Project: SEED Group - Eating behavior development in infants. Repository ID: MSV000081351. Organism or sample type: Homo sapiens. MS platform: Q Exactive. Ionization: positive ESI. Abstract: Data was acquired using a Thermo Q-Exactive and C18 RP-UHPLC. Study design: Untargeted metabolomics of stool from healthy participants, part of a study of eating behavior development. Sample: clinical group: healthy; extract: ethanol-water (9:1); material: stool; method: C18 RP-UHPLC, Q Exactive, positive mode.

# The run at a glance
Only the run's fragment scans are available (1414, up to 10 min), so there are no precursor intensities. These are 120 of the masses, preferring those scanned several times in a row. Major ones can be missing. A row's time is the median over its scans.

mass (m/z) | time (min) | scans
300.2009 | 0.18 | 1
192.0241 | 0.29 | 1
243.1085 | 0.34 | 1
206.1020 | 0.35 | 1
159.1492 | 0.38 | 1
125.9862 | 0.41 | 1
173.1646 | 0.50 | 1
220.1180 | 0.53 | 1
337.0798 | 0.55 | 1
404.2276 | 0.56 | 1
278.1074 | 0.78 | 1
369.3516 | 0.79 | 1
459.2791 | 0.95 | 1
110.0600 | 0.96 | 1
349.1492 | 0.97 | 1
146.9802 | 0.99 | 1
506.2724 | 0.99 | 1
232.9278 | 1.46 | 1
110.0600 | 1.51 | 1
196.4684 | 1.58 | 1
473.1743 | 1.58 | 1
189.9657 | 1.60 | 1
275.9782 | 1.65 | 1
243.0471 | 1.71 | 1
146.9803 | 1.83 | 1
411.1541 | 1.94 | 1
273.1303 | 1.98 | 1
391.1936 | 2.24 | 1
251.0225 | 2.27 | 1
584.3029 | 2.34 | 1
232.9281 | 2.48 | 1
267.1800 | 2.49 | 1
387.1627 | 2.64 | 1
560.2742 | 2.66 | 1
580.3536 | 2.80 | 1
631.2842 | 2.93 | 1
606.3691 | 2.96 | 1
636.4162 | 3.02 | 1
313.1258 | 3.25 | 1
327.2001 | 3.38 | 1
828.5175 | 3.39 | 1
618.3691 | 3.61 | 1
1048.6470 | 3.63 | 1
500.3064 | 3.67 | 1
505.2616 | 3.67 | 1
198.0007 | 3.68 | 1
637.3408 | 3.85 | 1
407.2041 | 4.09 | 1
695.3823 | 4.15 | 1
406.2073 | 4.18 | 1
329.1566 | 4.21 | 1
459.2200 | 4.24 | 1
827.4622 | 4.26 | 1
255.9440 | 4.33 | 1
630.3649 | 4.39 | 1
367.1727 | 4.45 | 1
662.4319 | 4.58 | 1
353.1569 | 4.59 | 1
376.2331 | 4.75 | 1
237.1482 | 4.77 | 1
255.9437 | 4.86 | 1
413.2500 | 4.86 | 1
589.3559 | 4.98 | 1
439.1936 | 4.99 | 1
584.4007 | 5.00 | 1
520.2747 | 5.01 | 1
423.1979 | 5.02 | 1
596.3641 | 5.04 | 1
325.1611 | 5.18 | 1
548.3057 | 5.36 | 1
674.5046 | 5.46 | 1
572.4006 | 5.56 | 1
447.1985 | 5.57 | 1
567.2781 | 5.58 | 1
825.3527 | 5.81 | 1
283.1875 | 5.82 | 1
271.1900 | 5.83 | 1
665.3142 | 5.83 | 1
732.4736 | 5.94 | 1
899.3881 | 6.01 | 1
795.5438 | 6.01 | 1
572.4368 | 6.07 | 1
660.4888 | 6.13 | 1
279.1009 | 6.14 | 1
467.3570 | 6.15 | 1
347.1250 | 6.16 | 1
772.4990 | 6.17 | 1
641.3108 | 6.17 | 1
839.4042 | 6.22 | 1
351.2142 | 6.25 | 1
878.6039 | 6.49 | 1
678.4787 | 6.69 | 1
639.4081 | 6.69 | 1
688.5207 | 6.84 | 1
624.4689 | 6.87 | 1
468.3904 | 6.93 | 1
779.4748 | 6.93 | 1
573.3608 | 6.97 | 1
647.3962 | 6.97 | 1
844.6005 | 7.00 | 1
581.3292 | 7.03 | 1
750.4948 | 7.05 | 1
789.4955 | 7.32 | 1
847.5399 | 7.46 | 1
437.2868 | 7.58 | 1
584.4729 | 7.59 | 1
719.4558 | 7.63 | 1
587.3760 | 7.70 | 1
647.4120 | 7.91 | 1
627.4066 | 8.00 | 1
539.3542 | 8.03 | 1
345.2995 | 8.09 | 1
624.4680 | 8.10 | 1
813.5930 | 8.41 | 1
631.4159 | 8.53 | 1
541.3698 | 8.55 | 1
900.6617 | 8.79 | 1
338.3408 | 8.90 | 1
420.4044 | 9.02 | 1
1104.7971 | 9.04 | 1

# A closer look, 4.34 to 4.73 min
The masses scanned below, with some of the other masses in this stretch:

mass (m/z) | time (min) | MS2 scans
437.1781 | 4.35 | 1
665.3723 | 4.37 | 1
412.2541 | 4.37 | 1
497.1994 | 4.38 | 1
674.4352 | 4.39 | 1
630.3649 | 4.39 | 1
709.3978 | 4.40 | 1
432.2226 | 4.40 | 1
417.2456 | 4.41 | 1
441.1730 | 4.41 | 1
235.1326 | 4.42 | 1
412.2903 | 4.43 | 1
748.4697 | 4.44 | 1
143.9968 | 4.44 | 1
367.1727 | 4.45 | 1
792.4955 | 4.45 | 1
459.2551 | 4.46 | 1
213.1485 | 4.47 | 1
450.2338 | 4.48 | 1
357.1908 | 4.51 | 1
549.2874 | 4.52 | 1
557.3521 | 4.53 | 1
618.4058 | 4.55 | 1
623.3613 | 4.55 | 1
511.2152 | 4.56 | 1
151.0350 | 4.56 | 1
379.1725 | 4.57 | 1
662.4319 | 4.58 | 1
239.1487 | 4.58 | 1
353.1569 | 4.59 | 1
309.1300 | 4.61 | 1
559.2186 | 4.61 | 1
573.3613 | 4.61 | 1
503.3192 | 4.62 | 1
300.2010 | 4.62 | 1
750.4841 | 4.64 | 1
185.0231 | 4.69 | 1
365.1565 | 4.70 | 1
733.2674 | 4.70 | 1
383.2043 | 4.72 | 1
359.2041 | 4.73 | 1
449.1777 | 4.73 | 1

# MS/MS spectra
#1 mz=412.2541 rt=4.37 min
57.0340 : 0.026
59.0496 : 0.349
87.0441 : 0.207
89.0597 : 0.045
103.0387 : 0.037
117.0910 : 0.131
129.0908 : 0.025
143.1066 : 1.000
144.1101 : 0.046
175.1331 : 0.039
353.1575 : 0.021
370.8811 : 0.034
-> C18H38NO9+; most likely C18H34O9 as [M+NH4]+. No structure assigned.
Annotated peaks:
143.1066 C8H15O2+
117.0910 C6H13O2+
89.0597 C4H9O2+
87.0441 C4H7O2+
59.0496 C3H7O+

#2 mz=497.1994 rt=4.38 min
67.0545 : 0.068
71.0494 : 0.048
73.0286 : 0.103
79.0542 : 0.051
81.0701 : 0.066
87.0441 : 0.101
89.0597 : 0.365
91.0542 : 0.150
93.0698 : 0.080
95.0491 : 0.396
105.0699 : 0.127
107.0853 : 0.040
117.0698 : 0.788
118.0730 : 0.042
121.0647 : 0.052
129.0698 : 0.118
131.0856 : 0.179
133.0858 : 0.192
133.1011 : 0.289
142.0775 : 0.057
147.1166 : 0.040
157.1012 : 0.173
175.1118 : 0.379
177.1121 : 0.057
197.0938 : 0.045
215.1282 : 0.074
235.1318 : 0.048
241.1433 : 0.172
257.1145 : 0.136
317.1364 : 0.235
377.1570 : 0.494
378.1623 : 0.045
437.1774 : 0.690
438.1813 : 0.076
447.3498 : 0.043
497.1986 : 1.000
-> C22H34NaO11+; most likely C22H34O11 as [M+Na]+. No structure assigned.
Annotated peaks:
497.1986 C22H34NaO11+ (precursor)
437.1774 C20H30NaO9+ (loss of C2H4O2)
377.1570 C18H26NaO7+
317.1364 C16H22NaO5+
257.1145 C14H18NaO3+
241.1433 C13H21O4+
215.1282 C11H19O4+
197.0938 C12H14NaO+
177.1121 C8H17O4+
175.1118 C12H15O+
157.1012 C12H13+
147.1166 C11H15+
131.0856 C10H11+
129.0698 C10H9+
121.0647 C8H9O+
117.0698 C9H9+
107.0853 C8H11+
105.0699 C8H9+
95.0491 C6H7O+
93.0698 C7H9+
91.0542 C7H7+
89.0597 C4H9O2+
87.0441 C4H7O2+
81.0701 C6H9+
79.0542 C6H7+
73.0286 C3H5O2+
71.0494 C4H7O+
67.0545 C5H7+

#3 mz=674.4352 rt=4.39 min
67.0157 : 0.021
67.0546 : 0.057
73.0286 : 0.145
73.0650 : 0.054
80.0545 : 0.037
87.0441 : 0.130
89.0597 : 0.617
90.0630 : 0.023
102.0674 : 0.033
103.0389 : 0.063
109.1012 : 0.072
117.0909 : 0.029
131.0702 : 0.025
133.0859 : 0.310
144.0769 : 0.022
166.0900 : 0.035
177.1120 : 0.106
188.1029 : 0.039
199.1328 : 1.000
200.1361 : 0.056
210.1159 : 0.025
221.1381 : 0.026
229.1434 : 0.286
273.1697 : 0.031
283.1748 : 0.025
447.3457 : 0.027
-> By mass alone: 109.1012 C8H13+, 103.0389 C4H7O3+, 89.0597 C4H9O2+, 87.0441 C4H7O2+, 73.0650 C4H9O+, 73.0286 C3H5O2+, 67.0546 C5H7+. No formula scored well. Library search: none.

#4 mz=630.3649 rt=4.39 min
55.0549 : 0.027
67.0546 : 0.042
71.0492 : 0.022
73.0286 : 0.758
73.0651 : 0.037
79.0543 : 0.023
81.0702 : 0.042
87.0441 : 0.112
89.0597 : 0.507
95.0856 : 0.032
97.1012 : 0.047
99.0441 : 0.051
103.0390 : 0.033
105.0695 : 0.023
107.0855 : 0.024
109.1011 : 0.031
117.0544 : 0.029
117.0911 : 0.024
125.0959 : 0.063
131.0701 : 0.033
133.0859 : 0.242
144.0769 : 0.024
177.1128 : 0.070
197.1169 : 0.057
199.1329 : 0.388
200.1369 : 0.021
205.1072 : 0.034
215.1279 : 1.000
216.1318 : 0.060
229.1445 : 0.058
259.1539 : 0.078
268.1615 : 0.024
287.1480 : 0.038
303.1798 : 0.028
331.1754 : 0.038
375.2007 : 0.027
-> By mass alone: 125.0959 C8H13O+, 99.0441 C5H7O2+, 89.0597 C4H9O2+, 87.0441 C4H7O2+, 73.0286 C3H5O2+. No formula scored well. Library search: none.

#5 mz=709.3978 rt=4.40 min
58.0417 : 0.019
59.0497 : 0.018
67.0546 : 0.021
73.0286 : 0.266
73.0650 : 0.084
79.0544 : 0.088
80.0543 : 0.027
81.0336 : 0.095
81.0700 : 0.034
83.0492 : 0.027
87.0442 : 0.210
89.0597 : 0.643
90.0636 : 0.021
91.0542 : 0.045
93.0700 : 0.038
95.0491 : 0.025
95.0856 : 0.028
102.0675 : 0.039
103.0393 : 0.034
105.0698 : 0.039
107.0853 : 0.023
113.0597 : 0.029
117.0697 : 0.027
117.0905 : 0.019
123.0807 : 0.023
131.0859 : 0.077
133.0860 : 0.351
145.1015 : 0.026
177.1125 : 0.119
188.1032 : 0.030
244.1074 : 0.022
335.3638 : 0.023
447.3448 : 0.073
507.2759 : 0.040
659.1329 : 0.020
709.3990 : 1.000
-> C32H62NaO15+; most likely C32H62O15 as [M+Na]+. No structure assigned. A better scan would help confirm this.
Annotated peaks:
709.3990 C32H62NaO15+ (precursor)
507.2759 C22H44NaO11+
447.3448 C26H48NaO4+
177.1125 C8H17O4+
145.1015 C11H13+
131.0859 C10H11+
117.0697 C9H9+
113.0597 C6H9O2+
105.0698 C8H9+
103.0393 C4H7O3+
95.0856 C7H11+
93.0700 C7H9+
91.0542 C7H7+
89.0597 C4H9O2+
87.0442 C4H7O2+
83.0492 C5H7O+
81.0700 C6H9+
81.0336 C5H5O+
79.0544 C6H7+
73.0650 C4H9O+
73.0286 C3H5O2+
Structure candidates for C32H62O15 [M+Na]+, most likely first:
0.15 CCCCCCCC(=O)OCCOCCOCCOCCOCCOCCOCCOCCOCCOCCOCCOCC(=O)O
0.11 CCCCC(CC)C(=O)OCCOCCOCCOCCOCCOCCOCCOCCOCCOCCOCCOCC(=O)O
0.74 something else

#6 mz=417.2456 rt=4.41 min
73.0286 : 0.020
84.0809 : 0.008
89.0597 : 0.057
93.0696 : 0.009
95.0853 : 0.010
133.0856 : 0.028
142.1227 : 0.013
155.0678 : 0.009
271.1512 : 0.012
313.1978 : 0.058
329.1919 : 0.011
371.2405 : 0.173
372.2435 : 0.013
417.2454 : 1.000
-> Best ion formula, uncertain: C19H38NaO8+.
Annotated peaks:
417.2454 C19H38NaO8+ (precursor)
371.2405 C18H36NaO6+ (loss of CH2O2)
313.1978 C15H30NaO5+
271.1512 C12H24NaO5+
155.0678 C6H12NaO3+
95.0853 C7H11+
93.0696 C7H9+
89.0597 C4H9O2+
73.0286 C3H5O2+

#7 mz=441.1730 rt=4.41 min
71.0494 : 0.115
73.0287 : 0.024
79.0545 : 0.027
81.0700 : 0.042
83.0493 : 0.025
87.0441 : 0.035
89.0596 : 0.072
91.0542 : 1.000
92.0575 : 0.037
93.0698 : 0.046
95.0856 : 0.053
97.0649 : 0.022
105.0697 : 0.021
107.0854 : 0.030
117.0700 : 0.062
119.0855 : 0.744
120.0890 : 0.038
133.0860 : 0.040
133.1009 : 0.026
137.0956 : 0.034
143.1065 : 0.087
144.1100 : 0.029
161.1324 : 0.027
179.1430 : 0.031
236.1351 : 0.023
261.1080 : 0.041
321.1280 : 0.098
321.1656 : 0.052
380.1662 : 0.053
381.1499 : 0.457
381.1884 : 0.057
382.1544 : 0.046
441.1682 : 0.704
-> By mass alone: 143.1065 C8H15O2+, 119.0855 C9H11+, 117.0700 C9H9+, 95.0856 C7H11+, 91.0542 C7H7+, 89.0596 C4H9O2+, 71.0494 C4H7O+. No formula scored well. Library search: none.

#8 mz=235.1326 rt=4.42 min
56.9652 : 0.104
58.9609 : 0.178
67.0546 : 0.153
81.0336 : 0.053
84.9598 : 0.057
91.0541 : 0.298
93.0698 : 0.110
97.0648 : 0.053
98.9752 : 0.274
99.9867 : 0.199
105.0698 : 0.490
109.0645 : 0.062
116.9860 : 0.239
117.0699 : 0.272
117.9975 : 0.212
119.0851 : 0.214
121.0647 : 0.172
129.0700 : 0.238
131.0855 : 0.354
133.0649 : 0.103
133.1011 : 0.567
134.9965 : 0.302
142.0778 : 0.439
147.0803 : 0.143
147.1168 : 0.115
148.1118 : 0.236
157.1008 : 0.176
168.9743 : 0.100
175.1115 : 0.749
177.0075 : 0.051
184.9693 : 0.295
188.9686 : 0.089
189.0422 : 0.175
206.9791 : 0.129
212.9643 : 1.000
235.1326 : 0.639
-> Composition C14H19O3+; not identified further.
Annotated peaks:
235.1326 C14H19O3+ (precursor)
175.1115 C12H15O+ (loss of C2H4O2)
157.1008 C12H13+ (loss of C2H6O3)
147.1168 C11H15+ (loss of C3H4O3)
147.0803 C10H11O+ (loss of C4H8O2)
142.0778 C11H10+•
133.0649 C9H9O+
131.0855 C10H11+
129.0700 C10H9+
121.0647 C8H9O+
119.0851 C9H11+
117.0699 C9H9+
109.0645 C7H9O+
105.0698 C8H9+
97.0648 C6H9O+
93.0698 C7H9+
91.0541 C7H7+
81.0336 C5H5O+
67.0546 C5H7+

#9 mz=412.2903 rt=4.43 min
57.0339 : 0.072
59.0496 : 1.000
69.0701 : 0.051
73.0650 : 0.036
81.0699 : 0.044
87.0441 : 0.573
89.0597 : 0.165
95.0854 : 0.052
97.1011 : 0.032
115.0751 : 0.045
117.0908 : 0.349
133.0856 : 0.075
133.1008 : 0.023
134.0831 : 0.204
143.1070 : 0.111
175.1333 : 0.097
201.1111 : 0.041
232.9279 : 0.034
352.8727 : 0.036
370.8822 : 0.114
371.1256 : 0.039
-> Best ion formula, uncertain: C19H42NO8+.
Annotated peaks:
175.1333 C9H19O3+
143.1070 C8H15O2+
117.0908 C6H13O2+
115.0751 C6H11O2+
95.0854 C7H11+
89.0597 C4H9O2+
87.0441 C4H7O2+
81.0699 C6H9+
69.0701 C5H9+
59.0496 C3H7O+
57.0339 C3H5O+
Structure candidates for C19H38O8 [M+NH4]+, most likely first:
0.10 CC(COC(C)COC(C)COC(C)COC(C)COC(C)CO)OC=O (in silico)
0.06 CC(O)COC(C)COC(C)COC(C)COC(C)COC(C)COC=O (in silico)
0.84 something else

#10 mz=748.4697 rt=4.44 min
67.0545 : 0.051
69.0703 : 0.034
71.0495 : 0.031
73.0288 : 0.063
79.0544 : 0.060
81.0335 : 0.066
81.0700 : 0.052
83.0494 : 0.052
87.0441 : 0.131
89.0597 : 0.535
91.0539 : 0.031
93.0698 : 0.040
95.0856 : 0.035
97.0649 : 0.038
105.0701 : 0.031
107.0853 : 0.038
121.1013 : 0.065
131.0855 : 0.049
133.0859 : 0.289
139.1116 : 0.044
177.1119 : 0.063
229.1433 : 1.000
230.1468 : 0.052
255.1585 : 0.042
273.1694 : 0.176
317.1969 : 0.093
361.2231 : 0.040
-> C34H70NO16+; most likely C34H66O16 as [M+NH4]+. No structure assigned. A better scan would help confirm this.
Annotated peaks:
273.1694 C14H25O5+
255.1585 C14H23O4+
229.1433 C12H21O4+
177.1119 C8H17O4+
139.1116 C9H15O+
131.0855 C10H11+
121.1013 C9H13+
89.0597 C4H9O2+
87.0441 C4H7O2+
83.0494 C5H7O+
81.0700 C6H9+
81.0335 C5H5O+
79.0544 C6H7+
73.0288 C3H5O2+
67.0545 C5H7+
Structure candidates for C34H66O16 [M+NH4]+, most likely first:
0.07 O=C(O)CCCCCCCCC(=O)OCCOCCOCCOCCOCCOCCOCCOCCOCCOCCOCCOCCO (in silico)
0.03 O=C(CCCCCCCCC(=O)OCCOCCOCCOCCOCCOCCO)OCCOCCOCCOCCOCCOCCO (in silico)
0.90 something else

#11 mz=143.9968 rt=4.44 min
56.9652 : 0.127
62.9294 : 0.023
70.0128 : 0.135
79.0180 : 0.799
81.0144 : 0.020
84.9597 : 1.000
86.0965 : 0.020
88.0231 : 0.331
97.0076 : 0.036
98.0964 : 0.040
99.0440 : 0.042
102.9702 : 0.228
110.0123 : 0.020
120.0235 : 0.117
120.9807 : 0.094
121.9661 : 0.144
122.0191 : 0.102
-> Likely inorganic or metal-containing ion. A better scan would help confirm this.

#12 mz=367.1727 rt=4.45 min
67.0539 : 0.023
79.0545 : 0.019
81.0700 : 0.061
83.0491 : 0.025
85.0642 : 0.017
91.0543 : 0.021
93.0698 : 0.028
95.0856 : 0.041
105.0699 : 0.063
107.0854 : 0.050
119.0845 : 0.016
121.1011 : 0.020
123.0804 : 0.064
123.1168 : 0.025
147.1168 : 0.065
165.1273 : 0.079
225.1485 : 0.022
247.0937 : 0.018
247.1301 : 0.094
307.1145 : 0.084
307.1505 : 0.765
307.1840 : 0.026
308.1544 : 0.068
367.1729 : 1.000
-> C17H28NaO7+; most likely C17H28O7 as [M+Na]+. No structure assigned.

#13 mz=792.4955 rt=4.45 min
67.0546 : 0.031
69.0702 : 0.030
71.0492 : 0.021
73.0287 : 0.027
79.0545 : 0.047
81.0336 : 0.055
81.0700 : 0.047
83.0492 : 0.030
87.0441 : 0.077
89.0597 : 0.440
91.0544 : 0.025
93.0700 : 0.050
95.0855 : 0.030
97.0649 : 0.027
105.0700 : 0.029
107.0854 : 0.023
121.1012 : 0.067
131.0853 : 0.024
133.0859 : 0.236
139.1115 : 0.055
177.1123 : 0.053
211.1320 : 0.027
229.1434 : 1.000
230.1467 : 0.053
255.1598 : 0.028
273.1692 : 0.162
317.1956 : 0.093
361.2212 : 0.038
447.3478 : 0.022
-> C36H74NO17+; most likely C36H70O17 as [M+NH4]+. No structure assigned.
Annotated peaks:
317.1956 C16H29O6+
273.1692 C14H25O5+
229.1434 C12H21O4+
177.1123 C8H17O4+
139.1115 C9H15O+
121.1012 C9H13+
93.0700 C7H9+
89.0597 C4H9O2+
87.0441 C4H7O2+
81.0700 C6H9+
81.0336 C5H5O+
79.0545 C6H7+
Structure candidates for C36H70O17 [M+NH4]+, most likely first:
0.10 O=C(O)CCCCCCCCC(=O)OCCOCCOCCOCCOCCOCCOCCOCCOCCOCCOCCOCCOCCO (in silico)
0.90 something else

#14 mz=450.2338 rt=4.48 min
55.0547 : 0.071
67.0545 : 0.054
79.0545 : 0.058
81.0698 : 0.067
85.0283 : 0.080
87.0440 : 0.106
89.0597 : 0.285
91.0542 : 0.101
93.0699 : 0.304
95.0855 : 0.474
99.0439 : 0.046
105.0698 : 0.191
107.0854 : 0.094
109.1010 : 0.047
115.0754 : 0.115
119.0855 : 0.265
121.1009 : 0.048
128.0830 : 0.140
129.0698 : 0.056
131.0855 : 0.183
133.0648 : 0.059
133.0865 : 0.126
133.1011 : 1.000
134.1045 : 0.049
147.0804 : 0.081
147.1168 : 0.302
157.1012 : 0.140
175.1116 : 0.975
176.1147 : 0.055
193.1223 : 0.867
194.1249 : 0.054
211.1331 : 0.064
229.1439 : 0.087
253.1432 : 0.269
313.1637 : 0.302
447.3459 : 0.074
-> C20H36NO10+; most likely C20H32O10 as [M+NH4]+. No structure assigned.
Annotated peaks:
313.1637 C16H25O6+
253.1432 C14H21O4+
229.1439 C12H21O4+
211.1331 C12H19O3+
193.1223 C12H17O2+
175.1116 C12H15O+
157.1012 C12H13+
147.1168 C11H15+
147.0804 C10H11O+
133.0648 C9H9O+
131.0855 C10H11+
129.0698 C10H9+
121.1009 C9H13+
119.0855 C9H11+
115.0754 C6H11O2+
109.1010 C8H13+
107.0854 C8H11+
105.0698 C8H9+
99.0439 C5H7O2+
95.0855 C7H11+
93.0699 C7H9+
91.0542 C7H7+
89.0597 C4H9O2+
87.0440 C4H7O2+
85.0283 C4H5O2+
81.0698 C6H9+
79.0545 C6H7+
67.0545 C5H7+
55.0547 C4H7+

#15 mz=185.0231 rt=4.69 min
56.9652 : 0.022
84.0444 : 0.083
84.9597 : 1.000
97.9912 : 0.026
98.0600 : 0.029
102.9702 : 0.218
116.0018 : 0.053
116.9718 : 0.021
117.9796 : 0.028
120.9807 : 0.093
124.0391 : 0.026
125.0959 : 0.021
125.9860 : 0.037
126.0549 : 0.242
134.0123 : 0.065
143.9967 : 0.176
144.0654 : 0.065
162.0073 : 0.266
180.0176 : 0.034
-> Likely calcium adduct ion: CaC5H9N2O3+.

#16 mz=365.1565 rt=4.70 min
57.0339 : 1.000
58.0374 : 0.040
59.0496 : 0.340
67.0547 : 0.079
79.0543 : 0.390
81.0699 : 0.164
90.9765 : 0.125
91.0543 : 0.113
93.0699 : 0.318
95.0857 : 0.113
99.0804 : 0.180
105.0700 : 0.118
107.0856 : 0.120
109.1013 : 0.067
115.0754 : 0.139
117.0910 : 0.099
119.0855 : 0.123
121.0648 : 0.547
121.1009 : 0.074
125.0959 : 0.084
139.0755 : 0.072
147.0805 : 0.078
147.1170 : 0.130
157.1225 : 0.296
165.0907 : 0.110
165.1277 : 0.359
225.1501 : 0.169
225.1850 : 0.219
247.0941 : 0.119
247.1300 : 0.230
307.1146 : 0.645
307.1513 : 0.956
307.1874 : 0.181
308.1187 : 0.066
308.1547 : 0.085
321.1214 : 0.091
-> Likely heptaethylene glycol, OCCOCCOCCOCCOCCOCCOCCO (C14H30O8, [M+K]+). Class: Organooxygen compounds. This ion alone may not settle the call.
Annotated peaks:
307.1146 C11H24KO7+ (loss of C3H6O)
247.0941 C9H20KO5+
165.1277 C11H17O+
165.0907 C10H13O2+
157.1225 C9H17O2+
147.1170 C11H15+
147.0805 C10H11O+
139.0755 C8H11O2+
125.0959 C8H13O+
121.1009 C9H13+
121.0648 C8H9O+
119.0855 C9H11+
117.0910 C6H13O2+
115.0754 C6H11O2+
109.1013 C8H13+
107.0856 C8H11+
105.0700 C8H9+
99.0804 C6H11O+
95.0857 C7H11+
93.0699 C7H9+
91.0543 C7H7+
81.0699 C6H9+
79.0543 C6H7+
67.0547 C5H7+
59.0496 C3H7O+
57.0339 C3H5O+

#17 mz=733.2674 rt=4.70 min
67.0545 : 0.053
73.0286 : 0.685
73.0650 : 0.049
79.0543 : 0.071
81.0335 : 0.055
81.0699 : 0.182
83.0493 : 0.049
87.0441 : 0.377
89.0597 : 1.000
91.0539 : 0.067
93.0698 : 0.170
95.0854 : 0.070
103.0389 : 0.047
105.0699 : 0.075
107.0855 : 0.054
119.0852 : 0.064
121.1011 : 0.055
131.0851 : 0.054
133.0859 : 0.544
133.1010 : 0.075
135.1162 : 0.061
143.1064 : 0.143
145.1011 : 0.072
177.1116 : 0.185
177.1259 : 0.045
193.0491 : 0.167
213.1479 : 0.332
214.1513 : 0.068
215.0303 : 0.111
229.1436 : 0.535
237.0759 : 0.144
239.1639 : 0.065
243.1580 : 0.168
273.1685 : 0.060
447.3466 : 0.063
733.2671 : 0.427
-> C34H46NaO16+; most likely C34H46O16 as [M+Na]+. No structure assigned. This ion alone may not settle the call.
Annotated peaks:
733.2671 C34H46NaO16+ (precursor)
239.1639 C14H23O3+
237.0759 C12H13O5+
229.1436 C12H21O4+
213.1479 C12H21O3+
193.0491 C10H9O4+
177.1259 C10H18NaO+
177.1116 C8H17O4+
145.1011 C11H13+
143.1064 C8H15O2+
135.1162 C10H15+
131.0851 C10H11+
121.1011 C9H13+
119.0852 C9H11+
107.0855 C8H11+
105.0699 C8H9+
103.0389 C4H7O3+
95.0854 C7H11+
93.0698 C7H9+
91.0539 C7H7+
89.0597 C4H9O2+
87.0441 C4H7O2+
83.0493 C5H7O+
81.0699 C6H9+
81.0335 C5H5O+
79.0543 C6H7+
73.0650 C4H9O+
73.0286 C3H5O2+
67.0545 C5H7+

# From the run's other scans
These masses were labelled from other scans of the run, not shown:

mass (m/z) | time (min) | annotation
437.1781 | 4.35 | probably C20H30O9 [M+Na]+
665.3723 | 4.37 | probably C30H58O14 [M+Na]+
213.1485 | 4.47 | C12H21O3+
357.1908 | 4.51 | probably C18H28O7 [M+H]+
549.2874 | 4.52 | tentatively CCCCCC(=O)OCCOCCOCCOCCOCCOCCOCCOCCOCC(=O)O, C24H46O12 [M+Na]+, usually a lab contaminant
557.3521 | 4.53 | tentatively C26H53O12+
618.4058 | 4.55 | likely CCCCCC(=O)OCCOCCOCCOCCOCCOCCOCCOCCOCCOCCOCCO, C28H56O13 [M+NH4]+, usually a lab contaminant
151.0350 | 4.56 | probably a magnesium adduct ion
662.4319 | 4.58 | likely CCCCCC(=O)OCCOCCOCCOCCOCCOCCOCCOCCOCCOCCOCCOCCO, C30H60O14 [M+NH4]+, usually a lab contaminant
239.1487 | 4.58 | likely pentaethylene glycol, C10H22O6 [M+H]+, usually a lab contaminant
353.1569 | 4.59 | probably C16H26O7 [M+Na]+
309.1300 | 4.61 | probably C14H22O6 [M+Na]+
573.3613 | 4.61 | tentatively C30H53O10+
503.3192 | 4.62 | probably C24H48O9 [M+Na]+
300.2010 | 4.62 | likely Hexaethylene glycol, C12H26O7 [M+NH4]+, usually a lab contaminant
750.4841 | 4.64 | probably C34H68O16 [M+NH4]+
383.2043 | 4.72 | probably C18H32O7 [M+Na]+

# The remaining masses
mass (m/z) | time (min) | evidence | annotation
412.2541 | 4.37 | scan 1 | probably C18H34O9 [M+NH4]+
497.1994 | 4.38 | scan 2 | probably C22H34O11 [M+Na]+
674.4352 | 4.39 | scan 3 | unknown
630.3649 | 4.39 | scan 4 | unknown
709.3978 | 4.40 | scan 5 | probably C32H62O15 [M+Na]+
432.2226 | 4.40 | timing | probably [M+NH4]+ of the molecule that gives 437.1781 (C20H30O9)
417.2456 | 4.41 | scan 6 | tentatively C19H38NaO8+
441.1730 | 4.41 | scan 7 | unknown
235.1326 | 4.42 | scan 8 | C14H19O3+
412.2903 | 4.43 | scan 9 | tentatively C19H42NO8+
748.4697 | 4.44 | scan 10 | probably C34H66O16 [M+NH4]+
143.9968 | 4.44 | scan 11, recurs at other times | probably an inorganic or metal-containing ion (perhaps background, or a peak's tail)
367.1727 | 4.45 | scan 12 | probably C17H28O7 [M+Na]+
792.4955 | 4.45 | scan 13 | probably C36H70O17 [M+NH4]+
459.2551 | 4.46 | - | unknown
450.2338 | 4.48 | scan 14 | probably C20H32O10 [M+NH4]+
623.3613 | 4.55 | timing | probably [M+Na]+ of the molecule that gives 618.4058 (likely CCCCCC(=O)OCCOCCOCCOCCOCCOCCOCCOCCOCCOCCOCCO), usually a lab contaminant
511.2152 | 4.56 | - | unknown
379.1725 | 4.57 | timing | probably [M+Na]+ of the molecule that gives 357.1908 (C18H28O7)
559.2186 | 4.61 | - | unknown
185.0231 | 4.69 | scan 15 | probably a calcium adduct ion
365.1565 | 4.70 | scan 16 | likely heptaethylene glycol, C14H30O8 [M+K]+, usually a lab contaminant
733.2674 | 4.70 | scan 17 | probably C34H46O16 [M+Na]+
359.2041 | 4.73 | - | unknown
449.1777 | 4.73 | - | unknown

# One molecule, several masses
- At 4.35 min, 2 masses probably come from one molecule, C20H30O9: 437.1781 [M+Na]+ and 432.2226 [M+NH4]+.
- At 4.51 min, 2 masses probably come from one molecule, C18H28O7: 357.1908 [M+H]+ and 379.1725 [M+Na]+.
- At 4.55 min, 2 masses probably come from one molecule, likely CCCCCC(=O)OCCOCCOCCOCCOCCOCCOCCOCCOCCOCCOCCO (C28H56O13), usually a lab contaminant: 618.4058 [M+NH4]+ and 623.3613 [M+Na]+.